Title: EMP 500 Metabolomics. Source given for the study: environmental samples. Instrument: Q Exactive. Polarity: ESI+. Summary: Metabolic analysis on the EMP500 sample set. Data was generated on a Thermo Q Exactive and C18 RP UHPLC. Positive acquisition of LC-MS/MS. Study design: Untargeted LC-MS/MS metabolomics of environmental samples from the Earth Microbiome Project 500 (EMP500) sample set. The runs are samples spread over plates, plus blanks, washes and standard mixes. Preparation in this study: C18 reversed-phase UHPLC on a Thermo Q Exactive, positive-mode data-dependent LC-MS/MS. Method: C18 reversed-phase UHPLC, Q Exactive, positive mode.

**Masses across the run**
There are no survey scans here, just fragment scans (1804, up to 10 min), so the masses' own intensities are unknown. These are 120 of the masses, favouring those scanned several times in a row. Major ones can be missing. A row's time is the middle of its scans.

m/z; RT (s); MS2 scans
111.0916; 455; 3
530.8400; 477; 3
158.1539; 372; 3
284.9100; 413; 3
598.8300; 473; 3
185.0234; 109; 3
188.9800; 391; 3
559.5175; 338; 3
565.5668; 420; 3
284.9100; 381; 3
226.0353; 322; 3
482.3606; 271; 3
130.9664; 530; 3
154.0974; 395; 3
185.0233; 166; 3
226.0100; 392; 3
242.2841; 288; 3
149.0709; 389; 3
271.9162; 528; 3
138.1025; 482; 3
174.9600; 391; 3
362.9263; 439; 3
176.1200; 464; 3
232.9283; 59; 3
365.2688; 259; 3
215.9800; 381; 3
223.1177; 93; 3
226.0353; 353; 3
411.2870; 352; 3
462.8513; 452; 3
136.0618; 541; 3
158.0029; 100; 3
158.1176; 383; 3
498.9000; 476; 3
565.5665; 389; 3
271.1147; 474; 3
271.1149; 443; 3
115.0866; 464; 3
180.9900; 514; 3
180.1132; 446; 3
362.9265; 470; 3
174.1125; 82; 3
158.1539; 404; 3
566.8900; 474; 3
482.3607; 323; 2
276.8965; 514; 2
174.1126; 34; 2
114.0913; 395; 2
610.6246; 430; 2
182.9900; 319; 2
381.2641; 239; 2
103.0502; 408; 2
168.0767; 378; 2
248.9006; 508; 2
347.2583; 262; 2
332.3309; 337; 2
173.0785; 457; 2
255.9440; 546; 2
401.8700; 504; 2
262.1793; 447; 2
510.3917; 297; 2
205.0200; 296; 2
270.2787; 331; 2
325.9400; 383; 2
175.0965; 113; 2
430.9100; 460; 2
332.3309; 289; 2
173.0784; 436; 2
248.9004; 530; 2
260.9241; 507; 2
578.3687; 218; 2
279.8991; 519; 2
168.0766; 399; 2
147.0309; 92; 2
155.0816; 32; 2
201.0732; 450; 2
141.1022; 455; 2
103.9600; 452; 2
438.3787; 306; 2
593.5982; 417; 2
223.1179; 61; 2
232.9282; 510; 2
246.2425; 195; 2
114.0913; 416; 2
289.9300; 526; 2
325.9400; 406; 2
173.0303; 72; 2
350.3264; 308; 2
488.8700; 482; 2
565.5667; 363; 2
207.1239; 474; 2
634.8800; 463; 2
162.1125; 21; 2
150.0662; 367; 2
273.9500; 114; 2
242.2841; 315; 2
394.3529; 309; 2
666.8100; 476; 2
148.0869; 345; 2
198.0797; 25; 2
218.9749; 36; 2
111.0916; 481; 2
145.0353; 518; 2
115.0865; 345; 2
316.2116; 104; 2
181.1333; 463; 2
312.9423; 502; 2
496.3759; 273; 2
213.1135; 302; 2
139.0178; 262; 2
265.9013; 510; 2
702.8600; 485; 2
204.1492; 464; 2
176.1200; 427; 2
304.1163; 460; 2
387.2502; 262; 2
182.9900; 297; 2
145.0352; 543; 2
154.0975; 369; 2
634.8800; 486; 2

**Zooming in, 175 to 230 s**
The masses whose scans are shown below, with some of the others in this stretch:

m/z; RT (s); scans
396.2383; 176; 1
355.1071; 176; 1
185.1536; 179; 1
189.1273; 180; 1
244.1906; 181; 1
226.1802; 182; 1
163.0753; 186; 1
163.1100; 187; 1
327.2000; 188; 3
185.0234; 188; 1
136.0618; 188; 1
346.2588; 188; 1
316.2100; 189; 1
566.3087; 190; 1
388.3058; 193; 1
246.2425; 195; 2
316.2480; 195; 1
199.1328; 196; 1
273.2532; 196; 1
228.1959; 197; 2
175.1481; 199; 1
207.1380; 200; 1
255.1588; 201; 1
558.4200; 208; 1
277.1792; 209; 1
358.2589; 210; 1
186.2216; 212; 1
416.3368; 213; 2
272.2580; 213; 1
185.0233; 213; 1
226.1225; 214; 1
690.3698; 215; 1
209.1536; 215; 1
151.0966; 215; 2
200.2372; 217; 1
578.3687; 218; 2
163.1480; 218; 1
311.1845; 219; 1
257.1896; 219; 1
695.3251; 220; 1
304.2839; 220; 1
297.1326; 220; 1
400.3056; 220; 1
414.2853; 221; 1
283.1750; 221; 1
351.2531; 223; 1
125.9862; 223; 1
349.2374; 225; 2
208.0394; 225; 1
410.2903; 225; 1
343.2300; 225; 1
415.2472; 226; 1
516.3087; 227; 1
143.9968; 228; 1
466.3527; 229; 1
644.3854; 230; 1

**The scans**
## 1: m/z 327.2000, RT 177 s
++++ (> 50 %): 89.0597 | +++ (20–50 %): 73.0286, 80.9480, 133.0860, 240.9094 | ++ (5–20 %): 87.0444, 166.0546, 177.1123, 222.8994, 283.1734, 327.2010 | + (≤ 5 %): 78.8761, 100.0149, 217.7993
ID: Likely heptaethylene glycol, OCCOCCOCCOCCOCCOCCOCCO (C14H30O8, [M+H]+).
Structure candidates for C14H30O8 [M+H]+, most likely first:
  heptaethylene glycol, OCCOCCOCCOCCOCCOCCOCCO: 72%
  not listed: 28%
Fragment ions:
  m/z 73.0286 C3H5O2+
  m/z 87.0444 C4H7O2+
  m/z 89.0597 C4H9O2+
  m/z 133.0860 C6H13O3+
  m/z 177.1123 C8H17O4+
  m/z 327.2010 precursor

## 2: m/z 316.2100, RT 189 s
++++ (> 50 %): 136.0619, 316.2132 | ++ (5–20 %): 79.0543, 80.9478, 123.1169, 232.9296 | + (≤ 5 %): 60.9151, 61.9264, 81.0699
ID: Tentative composition C16H30NO5+. This scan alone may not settle the call.

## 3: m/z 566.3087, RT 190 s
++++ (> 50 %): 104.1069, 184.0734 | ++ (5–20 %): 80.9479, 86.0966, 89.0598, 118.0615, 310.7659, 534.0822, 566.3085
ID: Tentative composition C26H49NO10P+.
Fragment ions:
  m/z 86.0966 C5H12N+
  m/z 89.0598 C4H9O2+
  m/z 104.1069 C5H14NO+
  m/z 184.0734 C5H15NO4P+
  m/z 566.3085 precursor

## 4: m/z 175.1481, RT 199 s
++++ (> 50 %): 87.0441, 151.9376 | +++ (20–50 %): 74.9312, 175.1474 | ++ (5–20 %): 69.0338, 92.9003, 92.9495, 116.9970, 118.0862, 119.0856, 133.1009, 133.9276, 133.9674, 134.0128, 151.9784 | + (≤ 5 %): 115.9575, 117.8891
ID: Tentative composition C13H19+. This scan alone may not settle the call. Much of the strong signal is not assigned to this ion.

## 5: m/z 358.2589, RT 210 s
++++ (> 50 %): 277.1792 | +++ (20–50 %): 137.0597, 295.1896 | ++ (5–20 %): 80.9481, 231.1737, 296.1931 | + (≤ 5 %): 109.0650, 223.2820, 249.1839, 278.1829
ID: Tentatively COC(=O)CCCCCCCCCCC1(OC)OC(=O)C(C)=C1C or a related isomer (C19H32O5, [M+NH4]+).
Structure candidates for C19H32O5 [M+NH4]+, most likely first:
  COC(=O)CCCCCCCCCCC1(OC)OC(=O)C(C)=C1C: 35%
  COC1(OC)CC(=O)C(CCCCCCCCCCO)=C(C)C1=O: 4%
  not listed: 61%
Fragment ions:
  m/z 109.0650 C7H9O+
  m/z 137.0597 C8H9O2+
  m/z 231.1737 C16H23O+
  m/z 249.1839 C16H25O2+
  m/z 277.1792 C17H25O3+
  m/z 295.1896 C17H27O4+

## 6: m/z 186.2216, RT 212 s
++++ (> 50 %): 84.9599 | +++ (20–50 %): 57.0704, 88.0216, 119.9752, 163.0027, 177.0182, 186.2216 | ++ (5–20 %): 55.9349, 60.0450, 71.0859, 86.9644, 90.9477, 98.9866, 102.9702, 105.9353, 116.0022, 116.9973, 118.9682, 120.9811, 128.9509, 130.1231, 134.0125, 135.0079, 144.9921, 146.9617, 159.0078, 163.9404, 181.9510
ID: Composition C12H28N+; not identified further. This scan alone may not settle the call. Much of the strong signal is not assigned to this ion.

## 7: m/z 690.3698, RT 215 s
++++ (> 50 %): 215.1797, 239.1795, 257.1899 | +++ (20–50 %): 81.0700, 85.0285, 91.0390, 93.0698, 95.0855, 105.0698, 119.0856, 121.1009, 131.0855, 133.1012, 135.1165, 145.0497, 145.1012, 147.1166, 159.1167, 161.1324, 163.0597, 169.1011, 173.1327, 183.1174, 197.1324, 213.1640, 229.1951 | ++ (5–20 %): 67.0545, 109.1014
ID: Tentative composition C33H56NO14+.
Fragment ions:
  m/z 67.0545 C5H7+
  m/z 81.0700 C6H9+
  m/z 85.0285 C4H5O2+
  m/z 91.0390 C3H7O3+
  m/z 93.0698 C7H9+
  m/z 95.0855 C7H11+
  m/z 105.0698 C8H9+
  m/z 109.1014 C8H13+
  m/z 119.0856 C9H11+
  m/z 121.1009 C9H13+
  m/z 131.0855 C10H11+
  m/z 133.1012 C10H13+
  m/z 135.1165 C10H15+
  m/z 145.0497 C6H9O4+
  m/z 145.1012 C11H13+
  m/z 147.1166 C11H15+
  m/z 159.1167 C12H15+
  m/z 161.1324 C12H17+
  m/z 163.0597 C6H11O5+
  m/z 169.1011 C13H13+
  m/z 173.1327 C13H17+
  m/z 183.1174 C14H15+
  m/z 197.1324 C15H17+
  m/z 213.1640 C16H21+
  m/z 215.1797 C16H23+
  m/z 229.1951 C17H25+
  m/z 239.1795 C18H23+
  m/z 257.1899 C18H25O+

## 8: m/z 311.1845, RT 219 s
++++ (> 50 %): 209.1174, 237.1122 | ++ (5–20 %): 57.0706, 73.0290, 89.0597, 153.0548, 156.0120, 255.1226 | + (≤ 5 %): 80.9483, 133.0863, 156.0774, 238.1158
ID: Tentative composition C17H27O5+. This scan alone may not settle the call.
Fragment ions:
  m/z 57.0706 C4H9+
  m/z 73.0290 C3H5O2+
  m/z 153.0548 C8H9O3+
  m/z 209.1174 C12H17O3+
  m/z 237.1122 C13H17O4+
  m/z 255.1226 C13H19O5+

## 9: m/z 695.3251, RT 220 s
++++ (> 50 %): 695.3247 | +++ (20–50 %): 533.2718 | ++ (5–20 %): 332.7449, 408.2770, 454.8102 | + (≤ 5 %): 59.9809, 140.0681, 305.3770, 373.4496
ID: Tentative composition C33H52NaO14+.
Fragment ions:
  m/z 533.2718 C27H42NaO9+
  m/z 695.3247 precursor

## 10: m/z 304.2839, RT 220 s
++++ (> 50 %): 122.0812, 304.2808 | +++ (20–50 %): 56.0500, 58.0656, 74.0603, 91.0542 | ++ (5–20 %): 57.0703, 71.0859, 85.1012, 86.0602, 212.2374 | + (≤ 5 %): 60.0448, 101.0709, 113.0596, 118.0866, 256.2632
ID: Tentative formulas, best first: C17H38NO3+ 0.70. If C17H38NO3+: fragments: 256.2632 C16H34NO+, 212.2374 C14H30N+, 122.0812 C4H12NO3+, 118.0866 C5H12NO2+, 113.0596 C6H9O2+, 91.0542 C7H7+, 86.0602 C4H8NO+, 85.1012 C6H13+, 74.0603 C3H8NO+, 71.0859 C5H11+, 60.0448 C2H6NO+, 58.0656 C3H8N+, 57.0703 C4H9+, 56.0500 C3H6N+.

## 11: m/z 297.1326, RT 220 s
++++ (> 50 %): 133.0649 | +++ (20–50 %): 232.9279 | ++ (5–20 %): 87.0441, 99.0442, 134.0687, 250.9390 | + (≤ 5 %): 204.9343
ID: Tentative composition C15H21O6+. This scan alone may not settle the call.
Fragment ions:
  m/z 87.0441 C4H7O2+
  m/z 99.0442 C5H7O2+
  m/z 133.0649 C9H9O+

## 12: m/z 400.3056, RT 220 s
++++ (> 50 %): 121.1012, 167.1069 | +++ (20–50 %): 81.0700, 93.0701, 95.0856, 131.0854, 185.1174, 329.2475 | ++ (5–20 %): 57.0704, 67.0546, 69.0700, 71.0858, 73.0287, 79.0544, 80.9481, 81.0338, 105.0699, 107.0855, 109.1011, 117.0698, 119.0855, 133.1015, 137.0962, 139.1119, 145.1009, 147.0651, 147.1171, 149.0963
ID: Likely formula C22H38O5 ([M+NH4]+, ion C22H42NO5+).
Fragment ions:
  m/z 57.0704 C4H9+
  m/z 67.0546 C5H7+
  m/z 69.0700 C5H9+
  m/z 71.0858 C5H11+
  m/z 73.0287 C3H5O2+
  m/z 79.0544 C6H7+
  m/z 81.0338 C5H5O+
  m/z 81.0700 C6H9+
  m/z 93.0701 C7H9+
  m/z 95.0856 C7H11+
  m/z 105.0699 C8H9+
  m/z 107.0855 C8H11+
  m/z 109.1011 C8H13+
  m/z 117.0698 C9H9+
  m/z 119.0855 C9H11+
  m/z 121.1012 C9H13+
  m/z 131.0854 C10H11+
  m/z 133.1015 C10H13+
  m/z 137.0962 C9H13O+
  m/z 139.1119 C9H15O+
  m/z 145.1009 C11H13+
  m/z 147.0651 C6H11O4+
  m/z 147.1171 C11H15+
  m/z 149.0963 C10H13O+
  m/z 167.1069 C10H15O2+
  m/z 185.1174 C10H17O3+
  m/z 329.2475 C22H33O2+

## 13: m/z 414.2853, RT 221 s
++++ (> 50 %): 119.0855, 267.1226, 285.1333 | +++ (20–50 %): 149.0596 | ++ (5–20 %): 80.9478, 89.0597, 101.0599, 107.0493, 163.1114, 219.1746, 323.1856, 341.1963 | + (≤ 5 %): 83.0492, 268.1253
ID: Tentative composition C22H40NO6+.
Fragment ions:
  m/z 83.0492 C5H7O+
  m/z 101.0599 C5H9O2+
  m/z 107.0493 C7H7O+
  m/z 119.0855 C9H11+
  m/z 149.0596 C9H9O2+
  m/z 163.1114 C11H15O+
  m/z 219.1746 C15H23O+
  m/z 285.1333 C14H21O6+
  m/z 341.1963 C18H29O6+

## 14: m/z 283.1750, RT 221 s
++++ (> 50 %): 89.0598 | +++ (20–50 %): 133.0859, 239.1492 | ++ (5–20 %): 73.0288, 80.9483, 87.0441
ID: [M+H]+ of C12H26O7; best candidate, uncertain: Hexaethylene glycol, OCCOCCOCCOCCOCCOCCO.
Structure candidates for C12H26O7 [M+H]+, most likely first:
  Hexaethylene glycol, OCCOCCOCCOCCOCCOCCO: 59%
  not listed: 41%
Fragment ions:
  m/z 73.0288 C3H5O2+
  m/z 87.0441 C4H7O2+
  m/z 89.0598 C4H9O2+
  m/z 133.0859 C6H13O3+
  m/z 239.1492 C10H23O6+

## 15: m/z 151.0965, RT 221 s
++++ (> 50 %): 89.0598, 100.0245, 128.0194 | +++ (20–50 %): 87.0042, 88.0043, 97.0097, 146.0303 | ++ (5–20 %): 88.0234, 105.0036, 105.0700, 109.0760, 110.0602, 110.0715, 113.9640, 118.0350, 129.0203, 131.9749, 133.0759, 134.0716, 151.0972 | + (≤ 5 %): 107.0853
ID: Composition C6H15O4+; not identified further. Much of the strong signal is not assigned to this ion.

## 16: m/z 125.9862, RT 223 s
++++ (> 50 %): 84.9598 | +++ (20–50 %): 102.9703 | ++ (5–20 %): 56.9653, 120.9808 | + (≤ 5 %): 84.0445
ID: Reads as calcium adduct ion (CaC3H4NO2+).

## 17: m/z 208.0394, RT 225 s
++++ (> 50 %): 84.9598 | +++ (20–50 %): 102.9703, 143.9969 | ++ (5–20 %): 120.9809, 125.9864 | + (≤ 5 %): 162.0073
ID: Reads as calcium adduct ion (CaC7H10N3O2+).

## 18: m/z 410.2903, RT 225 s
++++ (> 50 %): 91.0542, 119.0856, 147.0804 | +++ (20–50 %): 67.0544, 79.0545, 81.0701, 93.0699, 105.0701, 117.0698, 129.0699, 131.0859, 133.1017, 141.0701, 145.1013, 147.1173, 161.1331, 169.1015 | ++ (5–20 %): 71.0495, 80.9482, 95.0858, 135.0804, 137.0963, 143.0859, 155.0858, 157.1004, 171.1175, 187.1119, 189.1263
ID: Likely formula C23H36O5 ([M+NH4]+, ion C23H40NO5+).
Fragment ions:
  m/z 67.0544 C5H7+
  m/z 71.0495 C4H7O+
  m/z 79.0545 C6H7+
  m/z 81.0701 C6H9+
  m/z 91.0542 C7H7+
  m/z 93.0699 C7H9+
  m/z 95.0858 C7H11+
  m/z 105.0701 C8H9+
  m/z 117.0698 C9H9+
  m/z 119.0856 C9H11+
  m/z 129.0699 C10H9+
  m/z 131.0859 C10H11+
  m/z 133.1017 C10H13+
  m/z 135.0804 C9H11O+
  m/z 137.0963 C9H13O+
  m/z 141.0701 C11H9+
  m/z 143.0859 C11H11+
  m/z 145.1013 C11H13+
  m/z 147.0804 C10H11O+
  m/z 147.1173 C11H15+
  m/z 155.0858 C12H11+
  m/z 157.1004 C12H13+
  m/z 161.1331 C12H17+
  m/z 169.1015 C13H13+
  m/z 171.1175 C13H15+
  m/z 187.1119 C13H15O+

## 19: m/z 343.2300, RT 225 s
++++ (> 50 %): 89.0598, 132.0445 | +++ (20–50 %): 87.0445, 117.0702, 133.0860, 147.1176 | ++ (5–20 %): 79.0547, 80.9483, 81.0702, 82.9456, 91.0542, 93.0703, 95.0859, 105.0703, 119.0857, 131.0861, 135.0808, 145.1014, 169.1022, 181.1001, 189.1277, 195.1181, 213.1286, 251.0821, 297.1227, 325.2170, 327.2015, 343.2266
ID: Low-mass fragments fit 135.0808 C9H11O+, 131.0861 C10H11+, 119.0857 C9H11+, 117.0702 C9H9+, 105.0703 C8H9+, 95.0859 C7H11+, 93.0703 C7H9+, 91.0542 C7H7+, 89.0598 C4H9O2+, 87.0445 C4H7O2+, 81.0702 C6H9+, 79.0547 C6H7+. Possible markers: 89.0598 (polyethylene glycol unit).

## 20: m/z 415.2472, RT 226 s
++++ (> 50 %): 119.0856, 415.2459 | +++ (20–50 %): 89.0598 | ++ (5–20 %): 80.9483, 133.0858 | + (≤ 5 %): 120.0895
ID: Elutes with scan 18, and the two masses fit one molecule, C23H36O5, as [M+NH4]+ there and [M+Na]+ here. Without that clue: Composition C25H35O5+; not identified further. This scan alone may not settle the call.
Fragment ions:
  m/z 119.0856 C9H11+
  m/z 415.2459 precursor

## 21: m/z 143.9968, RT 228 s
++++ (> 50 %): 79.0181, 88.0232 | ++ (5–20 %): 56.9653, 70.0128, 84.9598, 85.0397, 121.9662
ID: Low-mass fragments fit 79.0181 C5H3O+.

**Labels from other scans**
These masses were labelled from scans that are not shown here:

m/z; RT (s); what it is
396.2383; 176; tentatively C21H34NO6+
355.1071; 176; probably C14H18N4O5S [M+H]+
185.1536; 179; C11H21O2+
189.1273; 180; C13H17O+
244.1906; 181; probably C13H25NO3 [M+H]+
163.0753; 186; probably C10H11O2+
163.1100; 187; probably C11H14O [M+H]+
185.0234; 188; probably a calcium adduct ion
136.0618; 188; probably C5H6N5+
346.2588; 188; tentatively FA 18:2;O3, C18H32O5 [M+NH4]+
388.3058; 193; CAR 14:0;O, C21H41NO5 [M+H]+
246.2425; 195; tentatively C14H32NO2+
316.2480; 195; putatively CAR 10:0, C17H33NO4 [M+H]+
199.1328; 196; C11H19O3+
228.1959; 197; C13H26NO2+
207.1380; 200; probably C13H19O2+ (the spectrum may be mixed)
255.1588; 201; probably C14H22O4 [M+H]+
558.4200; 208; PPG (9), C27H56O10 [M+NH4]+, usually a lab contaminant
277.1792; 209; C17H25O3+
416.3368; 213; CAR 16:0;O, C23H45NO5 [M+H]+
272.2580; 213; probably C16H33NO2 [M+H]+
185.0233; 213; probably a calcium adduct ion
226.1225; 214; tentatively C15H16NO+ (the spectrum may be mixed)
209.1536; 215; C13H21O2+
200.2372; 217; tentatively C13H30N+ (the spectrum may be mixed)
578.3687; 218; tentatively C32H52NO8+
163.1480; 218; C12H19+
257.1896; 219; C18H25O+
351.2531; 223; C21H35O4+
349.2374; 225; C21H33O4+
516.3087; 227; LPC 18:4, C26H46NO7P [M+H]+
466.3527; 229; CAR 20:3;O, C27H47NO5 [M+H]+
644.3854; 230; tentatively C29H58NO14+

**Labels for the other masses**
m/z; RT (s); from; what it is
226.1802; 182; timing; probably [M+H-H2O]+ of the molecule that gives 244.1906 (C13H25NO3)
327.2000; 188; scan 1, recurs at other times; likely heptaethylene glycol, C14H30O8 [M+H]+, usually a lab contaminant (perhaps background, or a peak's tail)
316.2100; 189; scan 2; tentatively C16H30NO5+
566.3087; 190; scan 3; tentatively C26H49NO10P+
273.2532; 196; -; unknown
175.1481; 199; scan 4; tentatively C13H19+ (the spectrum may be mixed)
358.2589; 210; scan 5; tentatively COC(=O)CCCCCCCCCCC1(OC)OC(=O)C(C)=C1C or an isomer, C19H32O5 [M+NH4]+
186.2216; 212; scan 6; probably C12H28N+ (the spectrum may be mixed)
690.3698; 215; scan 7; tentatively C33H56NO14+
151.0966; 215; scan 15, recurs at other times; probably C6H15O4+ (the spectrum may be mixed) (perhaps background, or a peak's tail)
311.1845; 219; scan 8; tentatively C17H27O5+
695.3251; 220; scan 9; tentatively C33H52NaO14+
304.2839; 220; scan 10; unknown
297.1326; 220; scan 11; tentatively C15H21O6+
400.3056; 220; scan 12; probably C22H38O5 [M+NH4]+
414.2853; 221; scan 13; tentatively C22H40NO6+
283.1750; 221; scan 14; tentatively Hexaethylene glycol, C12H26O7 [M+H]+, usually a lab contaminant
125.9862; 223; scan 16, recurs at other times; probably a calcium adduct ion (perhaps background, or a peak's tail)
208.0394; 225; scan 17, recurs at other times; probably a calcium adduct ion (perhaps background, or a peak's tail)
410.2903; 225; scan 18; probably C23H36O5 [M+NH4]+
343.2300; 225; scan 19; unknown
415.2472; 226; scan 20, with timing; probably C25H35O5+, though it may just be [M+Na]+ of the molecule that gives 410.2903 (C23H36O5)
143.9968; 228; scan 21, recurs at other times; unknown (perhaps background, or a peak's tail)

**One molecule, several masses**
- At 181 s, 2 masses probably come from one molecule, C13H25NO3: 244.1906 [M+H]+ and 226.1802 [M+H-H2O]+.